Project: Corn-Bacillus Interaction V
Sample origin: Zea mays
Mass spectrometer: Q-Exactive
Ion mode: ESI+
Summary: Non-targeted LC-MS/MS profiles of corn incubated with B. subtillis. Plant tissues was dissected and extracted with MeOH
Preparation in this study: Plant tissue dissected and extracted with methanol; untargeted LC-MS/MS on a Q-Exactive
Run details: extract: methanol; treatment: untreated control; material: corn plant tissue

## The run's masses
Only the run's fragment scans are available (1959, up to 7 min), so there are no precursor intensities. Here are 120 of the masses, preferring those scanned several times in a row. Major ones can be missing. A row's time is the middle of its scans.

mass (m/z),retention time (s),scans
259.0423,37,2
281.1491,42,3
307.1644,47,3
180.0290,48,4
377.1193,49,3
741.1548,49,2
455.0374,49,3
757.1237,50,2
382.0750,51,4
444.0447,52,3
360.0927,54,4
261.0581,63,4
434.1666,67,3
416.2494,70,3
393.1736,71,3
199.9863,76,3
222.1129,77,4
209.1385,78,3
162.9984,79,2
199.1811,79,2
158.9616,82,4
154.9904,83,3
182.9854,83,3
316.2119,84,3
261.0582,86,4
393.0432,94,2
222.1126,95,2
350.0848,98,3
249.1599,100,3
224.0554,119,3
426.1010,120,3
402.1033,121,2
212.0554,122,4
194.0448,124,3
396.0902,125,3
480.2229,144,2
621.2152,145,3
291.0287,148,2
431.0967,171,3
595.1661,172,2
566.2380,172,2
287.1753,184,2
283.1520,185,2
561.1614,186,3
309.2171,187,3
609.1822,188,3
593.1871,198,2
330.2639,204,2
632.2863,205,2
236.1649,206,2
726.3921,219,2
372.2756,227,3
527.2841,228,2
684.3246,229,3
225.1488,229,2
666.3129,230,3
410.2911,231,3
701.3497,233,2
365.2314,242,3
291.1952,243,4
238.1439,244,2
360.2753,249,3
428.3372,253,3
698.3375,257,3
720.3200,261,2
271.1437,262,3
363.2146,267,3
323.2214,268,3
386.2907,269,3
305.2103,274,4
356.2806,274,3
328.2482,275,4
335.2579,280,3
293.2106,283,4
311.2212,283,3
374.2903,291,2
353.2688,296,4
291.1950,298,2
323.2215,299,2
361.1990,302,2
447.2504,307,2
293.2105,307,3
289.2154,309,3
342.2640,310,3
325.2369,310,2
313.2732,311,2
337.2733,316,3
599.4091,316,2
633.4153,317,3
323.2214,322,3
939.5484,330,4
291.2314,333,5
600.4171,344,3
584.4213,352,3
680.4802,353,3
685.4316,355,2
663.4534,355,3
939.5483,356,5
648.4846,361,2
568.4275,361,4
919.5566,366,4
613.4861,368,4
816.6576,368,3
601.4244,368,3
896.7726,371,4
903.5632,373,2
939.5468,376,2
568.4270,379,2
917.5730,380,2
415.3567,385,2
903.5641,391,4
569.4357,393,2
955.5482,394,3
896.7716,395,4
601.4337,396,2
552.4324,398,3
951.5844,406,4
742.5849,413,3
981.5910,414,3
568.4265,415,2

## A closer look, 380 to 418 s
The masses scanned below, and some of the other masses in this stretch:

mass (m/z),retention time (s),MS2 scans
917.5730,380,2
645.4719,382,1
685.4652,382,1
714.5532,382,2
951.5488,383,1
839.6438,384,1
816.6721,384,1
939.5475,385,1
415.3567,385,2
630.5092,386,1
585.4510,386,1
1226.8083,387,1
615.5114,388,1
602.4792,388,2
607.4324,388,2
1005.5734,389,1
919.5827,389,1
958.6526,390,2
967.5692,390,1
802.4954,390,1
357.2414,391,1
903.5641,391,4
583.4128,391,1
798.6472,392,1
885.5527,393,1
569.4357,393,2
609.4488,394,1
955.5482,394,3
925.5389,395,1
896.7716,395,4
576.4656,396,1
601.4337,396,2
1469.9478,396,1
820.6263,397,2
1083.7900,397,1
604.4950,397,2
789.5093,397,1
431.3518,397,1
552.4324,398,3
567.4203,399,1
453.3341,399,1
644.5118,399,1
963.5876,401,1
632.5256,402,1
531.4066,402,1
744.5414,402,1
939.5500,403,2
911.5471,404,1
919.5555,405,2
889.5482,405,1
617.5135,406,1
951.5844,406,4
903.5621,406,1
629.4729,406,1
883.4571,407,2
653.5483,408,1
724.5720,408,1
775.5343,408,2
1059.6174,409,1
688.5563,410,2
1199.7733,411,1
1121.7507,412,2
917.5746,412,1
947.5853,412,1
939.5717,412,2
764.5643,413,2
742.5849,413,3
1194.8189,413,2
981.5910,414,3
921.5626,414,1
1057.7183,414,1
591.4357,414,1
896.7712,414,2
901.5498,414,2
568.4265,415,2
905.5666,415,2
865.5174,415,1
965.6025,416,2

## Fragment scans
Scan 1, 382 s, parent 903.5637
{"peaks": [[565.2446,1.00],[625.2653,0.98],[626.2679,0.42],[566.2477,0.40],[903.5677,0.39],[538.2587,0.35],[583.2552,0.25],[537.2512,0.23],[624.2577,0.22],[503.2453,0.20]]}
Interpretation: Likely formula C55H74N4O7 ([M+H]+, ion C55H75N4O7+). Likely class: Tetrapyrroles and derivatives.
Peak formulas, by exact mass: 503.2453: C32H31N4O2+; 538.2587: C34H36NO5+; 565.2446: C33H33N4O5+; 583.2552: C33H35N4O6+; 624.2577: C35H36N4O7+•; 625.2653: C35H37N4O7+; 903.5677: C55H75N4O7+ (precursor)
Structure candidates for C55H74N4O7 [M+H]+, most likely first: CCC1=C(C)C2=NC1=CC1=C(C)C3=C(O)C(O)(C(=O)OC)C(=C4NC(=CC5=NC(=C2)C(C(C)=O)=C5C)C(C)C4CCC(=O)OCC=C(C)CCCC(C)CCCC(C)CCCC(C)C)C3=N1 11%; C=Cc1c(C)c2cc3nc(c4c5nc(cc6[nH]c(cc1[nH]2)c(C)c6CC)C(C)=C5C(=O)OC4(O)C(=O)OC)C(CCC(=O)OCC=C(C)CCCC(C)CCCC(C)CCCC(C)C)C3C 5%; other 84%

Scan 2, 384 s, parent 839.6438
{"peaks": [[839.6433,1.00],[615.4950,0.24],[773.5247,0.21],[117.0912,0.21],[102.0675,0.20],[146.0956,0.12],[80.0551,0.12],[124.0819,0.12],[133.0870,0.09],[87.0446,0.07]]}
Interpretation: Fragments with one fitting formula: 117.0912 C6H13O2+, 87.0446 C4H7O2+. No formula scored well. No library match.

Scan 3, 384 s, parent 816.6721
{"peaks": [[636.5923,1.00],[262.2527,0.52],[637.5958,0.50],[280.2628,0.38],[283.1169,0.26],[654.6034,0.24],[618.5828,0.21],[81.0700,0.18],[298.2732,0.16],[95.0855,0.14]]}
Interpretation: Fragments with one fitting formula: 95.0855 C7H11+, 81.0700 C6H9+. No formula scored well. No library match.

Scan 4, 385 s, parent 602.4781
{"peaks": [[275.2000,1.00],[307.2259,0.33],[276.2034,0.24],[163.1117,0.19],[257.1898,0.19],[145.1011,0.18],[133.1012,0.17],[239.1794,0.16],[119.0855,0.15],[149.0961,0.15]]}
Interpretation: Tentative composition C37H64NO5+.
Peak formulas, by exact mass: 119.0855: C9H11+; 145.1011: C11H13+; 149.0961: C10H13O+; 163.1117: C11H15O+; 239.1794: C18H23+; 257.1898: C18H25O+; 275.2000: C18H27O2+; 307.2259: C19H31O3+

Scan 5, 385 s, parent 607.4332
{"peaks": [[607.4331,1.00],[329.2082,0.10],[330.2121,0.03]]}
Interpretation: Tentative composition C37H60NaO5+.
Peak formulas, by exact mass: 329.2082: C19H30NaO3+; 607.4331: C37H60NaO5+ (precursor)

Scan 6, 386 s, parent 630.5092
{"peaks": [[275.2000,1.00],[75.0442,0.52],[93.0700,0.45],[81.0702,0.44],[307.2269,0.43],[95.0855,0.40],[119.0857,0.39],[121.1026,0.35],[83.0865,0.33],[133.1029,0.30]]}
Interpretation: Likely formula C39H64O5 ([M+NH4]+, ion C39H68NO5+).
Peak formulas, by exact mass: 75.0442: C3H7O2+; 81.0702: C6H9+; 83.0865: C6H11+; 93.0700: C7H9+; 95.0855: C7H11+; 119.0857: C9H11+; 275.2000: C18H27O2+; 307.2269: C19H31O3+

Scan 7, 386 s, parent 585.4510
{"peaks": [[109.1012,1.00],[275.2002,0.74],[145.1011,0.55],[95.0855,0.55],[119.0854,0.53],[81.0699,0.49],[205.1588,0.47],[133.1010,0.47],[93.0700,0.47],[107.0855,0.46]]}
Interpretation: Tentative composition C37H61O5+. This scan alone may not settle the call.
Peak formulas, by exact mass: 81.0699: C6H9+; 93.0700: C7H9+; 95.0855: C7H11+; 107.0855: C8H11+; 109.1012: C8H13+; 119.0854: C9H11+; 145.1011: C11H13+; 205.1588: C14H21O+; 275.2002: C18H27O2+

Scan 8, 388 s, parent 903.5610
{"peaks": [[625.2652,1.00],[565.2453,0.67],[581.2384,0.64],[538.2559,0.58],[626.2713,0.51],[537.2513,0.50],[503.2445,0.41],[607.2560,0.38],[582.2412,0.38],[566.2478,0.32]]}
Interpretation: Tentative composition C55H75N4O7+. This scan alone may not settle the call.
Peak formulas, by exact mass: 538.2559: C29H36N3O7+; 565.2453: C33H33N4O5+; 581.2384: C33H33N4O6+; 607.2560: C35H35N4O6+; 625.2652: C35H37N4O7+; 626.2713: C35H38N4O7+•
Structure candidates for C55H74N4O7 [M+H]+, most likely first: C=Cc1c(C)c2cc3nc(c4c5nc(cc6[nH]c(cc1[nH]2)c(C)c6CC)C(C)=C5C(=O)OC4(O)C(=O)OC)C(CCC(=O)OCC=C(C)CCCC(C)CCCC(C)CCCC(C)C)C3C 10%; other 90%

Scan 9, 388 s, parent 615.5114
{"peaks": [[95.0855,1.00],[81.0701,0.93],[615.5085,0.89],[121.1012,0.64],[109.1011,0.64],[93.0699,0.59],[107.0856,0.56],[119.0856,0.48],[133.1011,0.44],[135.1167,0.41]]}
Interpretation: Tentative formulas, best first: C36H72O5P+, score 0.55; C38H67N2O4+, score 0.21; C41H68NaO2+, score 0.21. Top candidate: [M+H]+ of C36H71O5P. If C36H72O5P+: peaks explained: 135.1167 C10H15+, 119.0856 C9H11+, 109.1011 C8H13+, 107.0856 C8H11+, 95.0855 C7H11+, 93.0699 C7H9+, 81.0701 C6H9+. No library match.

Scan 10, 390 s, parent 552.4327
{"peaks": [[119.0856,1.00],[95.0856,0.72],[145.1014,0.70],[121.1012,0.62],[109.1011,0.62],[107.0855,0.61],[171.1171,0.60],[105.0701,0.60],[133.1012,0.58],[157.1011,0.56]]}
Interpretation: Fragments with one fitting formula: 171.1171 C13H15+, 157.1011 C12H13+, 145.1014 C11H13+, 119.0856 C9H11+, 109.1011 C8H13+, 107.0855 C8H11+, 105.0701 C8H9+, 95.0856 C7H11+. No formula scored well. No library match.

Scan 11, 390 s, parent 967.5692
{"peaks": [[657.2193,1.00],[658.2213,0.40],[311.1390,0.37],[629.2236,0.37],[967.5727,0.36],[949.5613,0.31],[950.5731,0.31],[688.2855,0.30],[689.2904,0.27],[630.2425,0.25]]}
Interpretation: Neutral losses: H2O to 949.5613. No formula scored well. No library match.

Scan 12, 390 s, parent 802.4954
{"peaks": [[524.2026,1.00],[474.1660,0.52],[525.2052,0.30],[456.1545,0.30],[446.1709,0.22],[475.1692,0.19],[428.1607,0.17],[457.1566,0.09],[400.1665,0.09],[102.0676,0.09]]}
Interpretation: No formula scored well. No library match.

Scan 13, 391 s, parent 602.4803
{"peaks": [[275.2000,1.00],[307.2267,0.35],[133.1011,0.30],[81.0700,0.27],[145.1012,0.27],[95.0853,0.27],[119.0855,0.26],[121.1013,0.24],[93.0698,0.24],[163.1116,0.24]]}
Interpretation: Tentative composition C37H64NO5+.
Peak formulas, by exact mass: 81.0700: C6H9+; 93.0698: C7H9+; 95.0853: C7H11+; 119.0855: C9H11+; 145.1012: C11H13+; 163.1116: C11H15O+; 275.2000: C18H27O2+; 307.2267: C19H31O3+

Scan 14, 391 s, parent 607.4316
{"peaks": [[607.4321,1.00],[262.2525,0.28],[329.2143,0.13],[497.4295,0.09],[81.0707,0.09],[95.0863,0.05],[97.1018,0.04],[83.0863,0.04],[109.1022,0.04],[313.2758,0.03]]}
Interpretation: Tentative composition C37H60NaO5+. Another ion of the same compound would help confirm this.

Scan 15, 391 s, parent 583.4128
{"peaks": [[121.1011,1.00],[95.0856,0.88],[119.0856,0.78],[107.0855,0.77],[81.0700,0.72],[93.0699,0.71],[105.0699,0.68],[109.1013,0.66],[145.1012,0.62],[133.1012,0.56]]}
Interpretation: Likely formula C40H54O3 ([M+H]+, ion C40H55O3+). Likely class: Prenol lipids. This scan alone may not settle the call.
Peak formulas, by exact mass: 81.0700: C6H9+; 93.0699: C7H9+; 95.0856: C7H11+; 105.0699: C8H9+; 107.0855: C8H11+; 109.1013: C8H13+; 119.0856: C9H11+; 145.1012: C11H13+

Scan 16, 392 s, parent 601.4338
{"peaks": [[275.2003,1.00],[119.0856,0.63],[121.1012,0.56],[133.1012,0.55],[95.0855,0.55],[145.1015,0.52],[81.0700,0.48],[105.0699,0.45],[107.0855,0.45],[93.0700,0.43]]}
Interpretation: Fragments with one fitting formula: 145.1015 C11H13+, 119.0856 C9H11+, 107.0855 C8H11+, 105.0699 C8H9+, 95.0855 C7H11+, 93.0700 C7H9+, 81.0700 C6H9+. No formula scored well. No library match.

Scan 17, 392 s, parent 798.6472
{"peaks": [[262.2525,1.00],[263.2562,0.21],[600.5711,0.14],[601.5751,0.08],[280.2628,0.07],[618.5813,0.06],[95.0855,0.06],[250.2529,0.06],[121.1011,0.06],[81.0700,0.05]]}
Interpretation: A weak lead: HexCer 40:2;O3, C46H87NO9, [M+H]+.
Peak formulas, by exact mass: 81.0700: C6H9+; 95.0855: C7H11+; 250.2529: C17H32N+; 262.2525: C18H32N+; 280.2628: C18H34NO+; 600.5711: C40H74NO2+; 601.5751: C37H77O5+; 618.5813: C40H76NO3+

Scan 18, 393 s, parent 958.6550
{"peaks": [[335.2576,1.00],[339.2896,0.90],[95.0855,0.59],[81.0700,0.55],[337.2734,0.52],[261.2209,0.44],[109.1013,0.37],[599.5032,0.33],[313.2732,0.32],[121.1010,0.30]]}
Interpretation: Fragments with one fitting formula: 109.1013 C8H13+, 95.0855 C7H11+, 81.0700 C6H9+. No formula scored well. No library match.

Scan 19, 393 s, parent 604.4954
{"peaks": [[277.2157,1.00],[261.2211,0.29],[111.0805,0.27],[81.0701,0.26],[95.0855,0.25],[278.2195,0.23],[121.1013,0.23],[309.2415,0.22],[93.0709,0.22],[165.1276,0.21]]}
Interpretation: Tentative composition C37H66NO5+. This scan alone may not settle the call.
Peak formulas, by exact mass: 81.0701: C6H9+; 95.0855: C7H11+; 111.0805: C7H11O+; 165.1276: C11H17O+; 261.2211: C18H29O+; 277.2157: C18H29O2+; 309.2415: C19H33O3+

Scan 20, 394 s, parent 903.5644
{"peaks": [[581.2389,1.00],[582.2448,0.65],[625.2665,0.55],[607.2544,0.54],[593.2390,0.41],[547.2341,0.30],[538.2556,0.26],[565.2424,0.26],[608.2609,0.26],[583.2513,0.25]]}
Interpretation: Tentative composition C55H75N4O7+. This scan alone may not settle the call.
Peak formulas, by exact mass: 538.2556: C29H36N3O7+; 547.2341: C33H31N4O4+; 565.2424: C33H33N4O5+; 581.2389: C33H33N4O6+; 582.2448: C33H34N4O6+•; 593.2390: C34H33N4O6+; 607.2544: C35H35N4O6+; 608.2609: C35H36N4O6+•; 625.2665: C35H37N4O7+
Structure candidates for C55H74N4O7 [M+H]+, most likely first: C=Cc1c(C)c2cc3nc(c4c5nc(cc6[nH]c(cc1[nH]2)c(C)c6CC)C(C)=C5C(=O)OC4(O)C(=O)OC)C(CCC(=O)OCC=C(C)CCCC(C)CCCC(C)CCCC(C)C)C3C 10%; other 90%

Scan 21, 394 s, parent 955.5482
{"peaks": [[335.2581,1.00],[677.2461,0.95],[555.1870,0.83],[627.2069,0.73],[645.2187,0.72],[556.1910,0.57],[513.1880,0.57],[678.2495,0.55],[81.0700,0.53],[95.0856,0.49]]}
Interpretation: Fragments with one fitting formula: 95.0856 C7H11+, 81.0700 C6H9+. No formula scored well. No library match.

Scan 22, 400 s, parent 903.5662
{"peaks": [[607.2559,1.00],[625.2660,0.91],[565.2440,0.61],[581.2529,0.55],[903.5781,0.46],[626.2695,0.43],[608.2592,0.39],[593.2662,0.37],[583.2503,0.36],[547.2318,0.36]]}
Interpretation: Likely formula C55H74N4O7 ([M+H]+, ion C55H75N4O7+). Likely class: Tetrapyrroles and derivatives. This scan alone may not settle the call.
Peak formulas, by exact mass: 565.2440: C33H33N4O5+; 581.2529: C36H37O7+; 593.2662: C36H37N2O6+; 607.2559: C35H35N4O6+; 625.2660: C35H37N4O7+
Structure candidates for C55H74N4O7 [M+H]+, most likely first: C=Cc1c(C)c2cc3nc(c4c5nc(cc6[nH]c(cc1[nH]2)c(C)c6CC)C(C)=C5C(=O)OC4(O)C(=O)OC)C(CCC(=O)OCC=C(C)CCCC(C)CCCC(C)CCCC(C)C)C3C 9%; CCC1=C(C)C2=NC1=CC1=C(C)C3=C(O)C(O)(C(=O)OC)C(=C4NC(=CC5=NC(=C2)C(C(C)=O)=C5C)C(C)C4CCC(=O)OCC=C(C)CCCC(C)CCCC(C)CCCC(C)C)C3=N1 5%; other 86%

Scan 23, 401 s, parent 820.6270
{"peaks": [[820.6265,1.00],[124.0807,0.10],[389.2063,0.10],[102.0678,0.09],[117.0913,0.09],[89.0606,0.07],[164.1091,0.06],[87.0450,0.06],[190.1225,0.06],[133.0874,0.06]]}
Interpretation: Appears at about the same time as scan 17, and together they fit one molecule, C46H87NO9, as [M+H]+ there and [M+Na]+ here. The ion is then C46H87NNaO9+.
Peak formulas, by exact mass: 87.0450: C4H7O2+; 117.0913: C6H13O2+; 190.1225: C12H16NO+; 820.6265: C46H87NNaO9+ (precursor)

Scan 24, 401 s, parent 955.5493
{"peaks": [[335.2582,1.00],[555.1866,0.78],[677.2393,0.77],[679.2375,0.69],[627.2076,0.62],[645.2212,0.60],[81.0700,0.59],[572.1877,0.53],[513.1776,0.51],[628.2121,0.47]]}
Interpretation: Fragments with one fitting formula: 81.0700 C6H9+. No formula scored well. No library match.

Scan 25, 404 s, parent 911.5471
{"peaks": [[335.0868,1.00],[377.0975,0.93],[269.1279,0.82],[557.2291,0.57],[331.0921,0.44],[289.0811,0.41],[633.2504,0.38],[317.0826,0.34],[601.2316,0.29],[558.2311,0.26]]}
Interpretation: No formula scored well. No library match.

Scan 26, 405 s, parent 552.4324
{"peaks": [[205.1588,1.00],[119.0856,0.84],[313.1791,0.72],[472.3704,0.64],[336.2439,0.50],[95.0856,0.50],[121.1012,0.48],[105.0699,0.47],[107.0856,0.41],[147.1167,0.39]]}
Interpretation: Fragments with one fitting formula: 147.1167 C11H15+, 119.0856 C9H11+, 107.0856 C8H11+, 105.0699 C8H9+, 95.0856 C7H11+. No formula scored well. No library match.

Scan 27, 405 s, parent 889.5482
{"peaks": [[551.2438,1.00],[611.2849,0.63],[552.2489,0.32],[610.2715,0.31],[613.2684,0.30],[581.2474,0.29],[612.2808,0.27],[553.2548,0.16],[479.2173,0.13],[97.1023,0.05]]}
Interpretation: Likely formula C54H72N4O7 ([M+H]+, ion C54H73N4O7+). This scan alone may not settle the call.
Peak formulas, by exact mass: 479.2173: C27H31N2O6+; 551.2438: C35H35O6+; 611.2849: C35H39N4O6+; 612.2808: C36H40N2O7+•; 613.2684: C34H37N4O7+

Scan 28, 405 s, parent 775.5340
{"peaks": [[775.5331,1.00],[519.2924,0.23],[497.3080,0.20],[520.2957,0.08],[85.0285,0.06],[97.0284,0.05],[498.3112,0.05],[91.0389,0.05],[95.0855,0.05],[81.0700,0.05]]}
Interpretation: Tentative composition C43H76NaO10+. This scan alone may not settle the call.
Peak formulas, by exact mass: 81.0700: C6H9+; 85.0285: C4H5O2+; 91.0389: C3H7O3+; 95.0855: C7H11+; 97.0284: C5H5O2+; 497.3080: C25H46NaO8+; 519.2924: C27H44NaO8+; 775.5331: C43H76NaO10+ (precursor)

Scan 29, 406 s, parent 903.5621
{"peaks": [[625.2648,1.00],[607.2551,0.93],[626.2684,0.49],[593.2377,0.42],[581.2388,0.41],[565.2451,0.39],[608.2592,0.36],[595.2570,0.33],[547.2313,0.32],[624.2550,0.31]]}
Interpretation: Tentative composition C55H75N4O7+. Likely class: Tetrapyrroles and derivatives.
Peak formulas, by exact mass: 547.2313: C30H33N3O7+•; 565.2451: C33H33N4O5+; 581.2388: C33H33N4O6+; 593.2377: C34H33N4O6+; 607.2551: C35H35N4O6+; 625.2648: C35H37N4O7+

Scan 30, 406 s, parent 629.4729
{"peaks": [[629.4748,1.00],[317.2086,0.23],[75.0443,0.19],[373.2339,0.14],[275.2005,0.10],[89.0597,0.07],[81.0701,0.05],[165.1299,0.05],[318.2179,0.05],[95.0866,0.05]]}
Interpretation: Tentative composition C37H66NaO6+.
Peak formulas, by exact mass: 75.0443: C3H7O2+; 81.0701: C6H9+; 275.2005: C18H27O2+; 317.2086: C18H30NaO3+; 373.2339: C21H34NaO4+; 629.4748: C37H66NaO6+ (precursor)

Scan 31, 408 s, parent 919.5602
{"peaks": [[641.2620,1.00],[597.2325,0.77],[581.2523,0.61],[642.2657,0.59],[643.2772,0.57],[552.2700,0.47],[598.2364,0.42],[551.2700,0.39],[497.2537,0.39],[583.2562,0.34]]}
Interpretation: No formula scored well. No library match.

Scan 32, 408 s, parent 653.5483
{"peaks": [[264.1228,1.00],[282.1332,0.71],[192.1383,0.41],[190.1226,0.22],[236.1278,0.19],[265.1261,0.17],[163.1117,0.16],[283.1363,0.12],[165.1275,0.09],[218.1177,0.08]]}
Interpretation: Fragments with one fitting formula: 165.1275 C11H17O+, 163.1117 C11H15O+. No formula scored well. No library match.

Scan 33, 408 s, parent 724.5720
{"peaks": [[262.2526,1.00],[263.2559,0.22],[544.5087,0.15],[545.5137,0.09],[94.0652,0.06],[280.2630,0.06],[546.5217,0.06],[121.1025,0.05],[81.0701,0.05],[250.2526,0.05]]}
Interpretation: Likely the lipid HexCer 36:3;O2 (C42H77NO8, [M+H]+).
Peak formulas, by exact mass: 81.0701: C6H9+; 94.0652: C6H8N+; 250.2526: C17H32N+; 262.2526: C18H32N+; 280.2630: C18H34NO+; 544.5087: C36H66NO2+; 545.5137: C33H69O5+

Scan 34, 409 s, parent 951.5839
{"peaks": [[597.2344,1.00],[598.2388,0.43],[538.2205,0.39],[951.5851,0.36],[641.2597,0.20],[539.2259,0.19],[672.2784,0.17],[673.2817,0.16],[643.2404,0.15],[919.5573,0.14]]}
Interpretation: Neutral losses: CH4O to 919.5573. No formula scored well. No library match.

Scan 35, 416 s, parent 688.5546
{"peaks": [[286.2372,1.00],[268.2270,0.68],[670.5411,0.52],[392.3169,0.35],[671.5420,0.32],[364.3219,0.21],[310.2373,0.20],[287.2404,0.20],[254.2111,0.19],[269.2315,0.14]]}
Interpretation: No formula scored well. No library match.

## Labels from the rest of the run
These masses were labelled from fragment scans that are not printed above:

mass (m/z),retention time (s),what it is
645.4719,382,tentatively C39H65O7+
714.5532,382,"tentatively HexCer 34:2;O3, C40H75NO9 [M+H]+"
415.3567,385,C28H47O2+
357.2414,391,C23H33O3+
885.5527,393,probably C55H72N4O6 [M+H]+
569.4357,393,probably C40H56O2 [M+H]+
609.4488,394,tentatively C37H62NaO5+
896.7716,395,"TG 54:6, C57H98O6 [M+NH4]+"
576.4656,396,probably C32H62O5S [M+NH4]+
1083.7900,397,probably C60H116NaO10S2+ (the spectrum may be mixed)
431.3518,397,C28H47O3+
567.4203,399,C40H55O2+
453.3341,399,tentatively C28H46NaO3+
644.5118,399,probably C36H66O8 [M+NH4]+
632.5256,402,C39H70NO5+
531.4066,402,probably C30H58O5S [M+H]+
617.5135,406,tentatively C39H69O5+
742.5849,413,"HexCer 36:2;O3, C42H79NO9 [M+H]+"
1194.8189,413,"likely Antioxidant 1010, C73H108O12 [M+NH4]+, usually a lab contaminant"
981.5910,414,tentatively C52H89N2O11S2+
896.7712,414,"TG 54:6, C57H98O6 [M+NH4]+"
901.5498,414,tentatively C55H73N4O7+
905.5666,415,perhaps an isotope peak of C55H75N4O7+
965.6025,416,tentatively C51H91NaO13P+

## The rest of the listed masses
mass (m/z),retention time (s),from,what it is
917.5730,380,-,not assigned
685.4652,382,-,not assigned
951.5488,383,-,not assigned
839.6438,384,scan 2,not assigned
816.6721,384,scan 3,not assigned
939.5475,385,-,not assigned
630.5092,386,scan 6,probably C39H64O5 [M+NH4]+
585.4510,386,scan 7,tentatively C37H61O5+
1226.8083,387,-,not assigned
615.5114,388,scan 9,not assigned
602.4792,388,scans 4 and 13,tentatively C37H64NO5+
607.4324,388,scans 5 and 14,tentatively C37H60NaO5+
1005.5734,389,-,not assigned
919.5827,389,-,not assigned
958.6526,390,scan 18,not assigned
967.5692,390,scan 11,not assigned
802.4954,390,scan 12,not assigned
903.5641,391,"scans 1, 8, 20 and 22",probably C55H74N4O7 [M+H]+
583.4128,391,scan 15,probably C40H54O3 [M+H]+
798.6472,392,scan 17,"tentatively HexCer 40:2;O3, C46H87NO9 [M+H]+"
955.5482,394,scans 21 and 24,not assigned
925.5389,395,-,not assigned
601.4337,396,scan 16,not assigned
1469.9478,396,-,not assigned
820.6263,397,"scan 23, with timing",probably [M+Na]+ of the molecule that gives 798.6472 (tentatively HexCer 40:2;O3)
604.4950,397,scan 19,tentatively C37H66NO5+
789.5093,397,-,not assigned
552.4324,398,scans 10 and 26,not assigned
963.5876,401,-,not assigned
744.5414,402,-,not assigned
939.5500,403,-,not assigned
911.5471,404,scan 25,not assigned
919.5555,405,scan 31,not assigned
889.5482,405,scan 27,probably C54H72N4O7 [M+H]+
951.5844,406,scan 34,not assigned
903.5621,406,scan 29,tentatively C55H75N4O7+
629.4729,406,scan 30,tentatively C37H66NaO6+
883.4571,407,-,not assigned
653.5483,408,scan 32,not assigned
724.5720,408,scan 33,"likely HexCer 36:3;O2, C42H77NO8 [M+H]+"
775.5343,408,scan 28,tentatively C43H76NaO10+
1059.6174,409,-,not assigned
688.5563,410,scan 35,not assigned
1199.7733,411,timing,"probably [M+Na]+ of the molecule that gives 1194.8189 (likely Antioxidant 1010), usually a lab contaminant"
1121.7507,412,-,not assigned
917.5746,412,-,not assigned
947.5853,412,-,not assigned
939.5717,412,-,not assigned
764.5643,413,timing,probably [M+Na]+ of the molecule that gives 742.5849 (HexCer 36:2;O3)
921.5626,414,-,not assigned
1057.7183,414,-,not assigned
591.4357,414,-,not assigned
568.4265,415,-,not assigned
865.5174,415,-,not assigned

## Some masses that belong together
- At 392 s, 2 masses probably come from one molecule, tentatively HexCer 40:2;O3 (C46H87NO9): 798.6472 [M+H]+ and 820.6263 [M+Na]+.
- At 413 s, 2 masses probably come from one molecule, HexCer 36:2;O3 (C42H79NO9): 742.5849 [M+H]+ and 764.5643 [M+Na]+.
- At 413 s, 2 masses probably come from one molecule, likely Antioxidant 1010 (C73H108O12), usually a lab contaminant: 1194.8189 [M+NH4]+ and 1199.7733 [M+Na]+.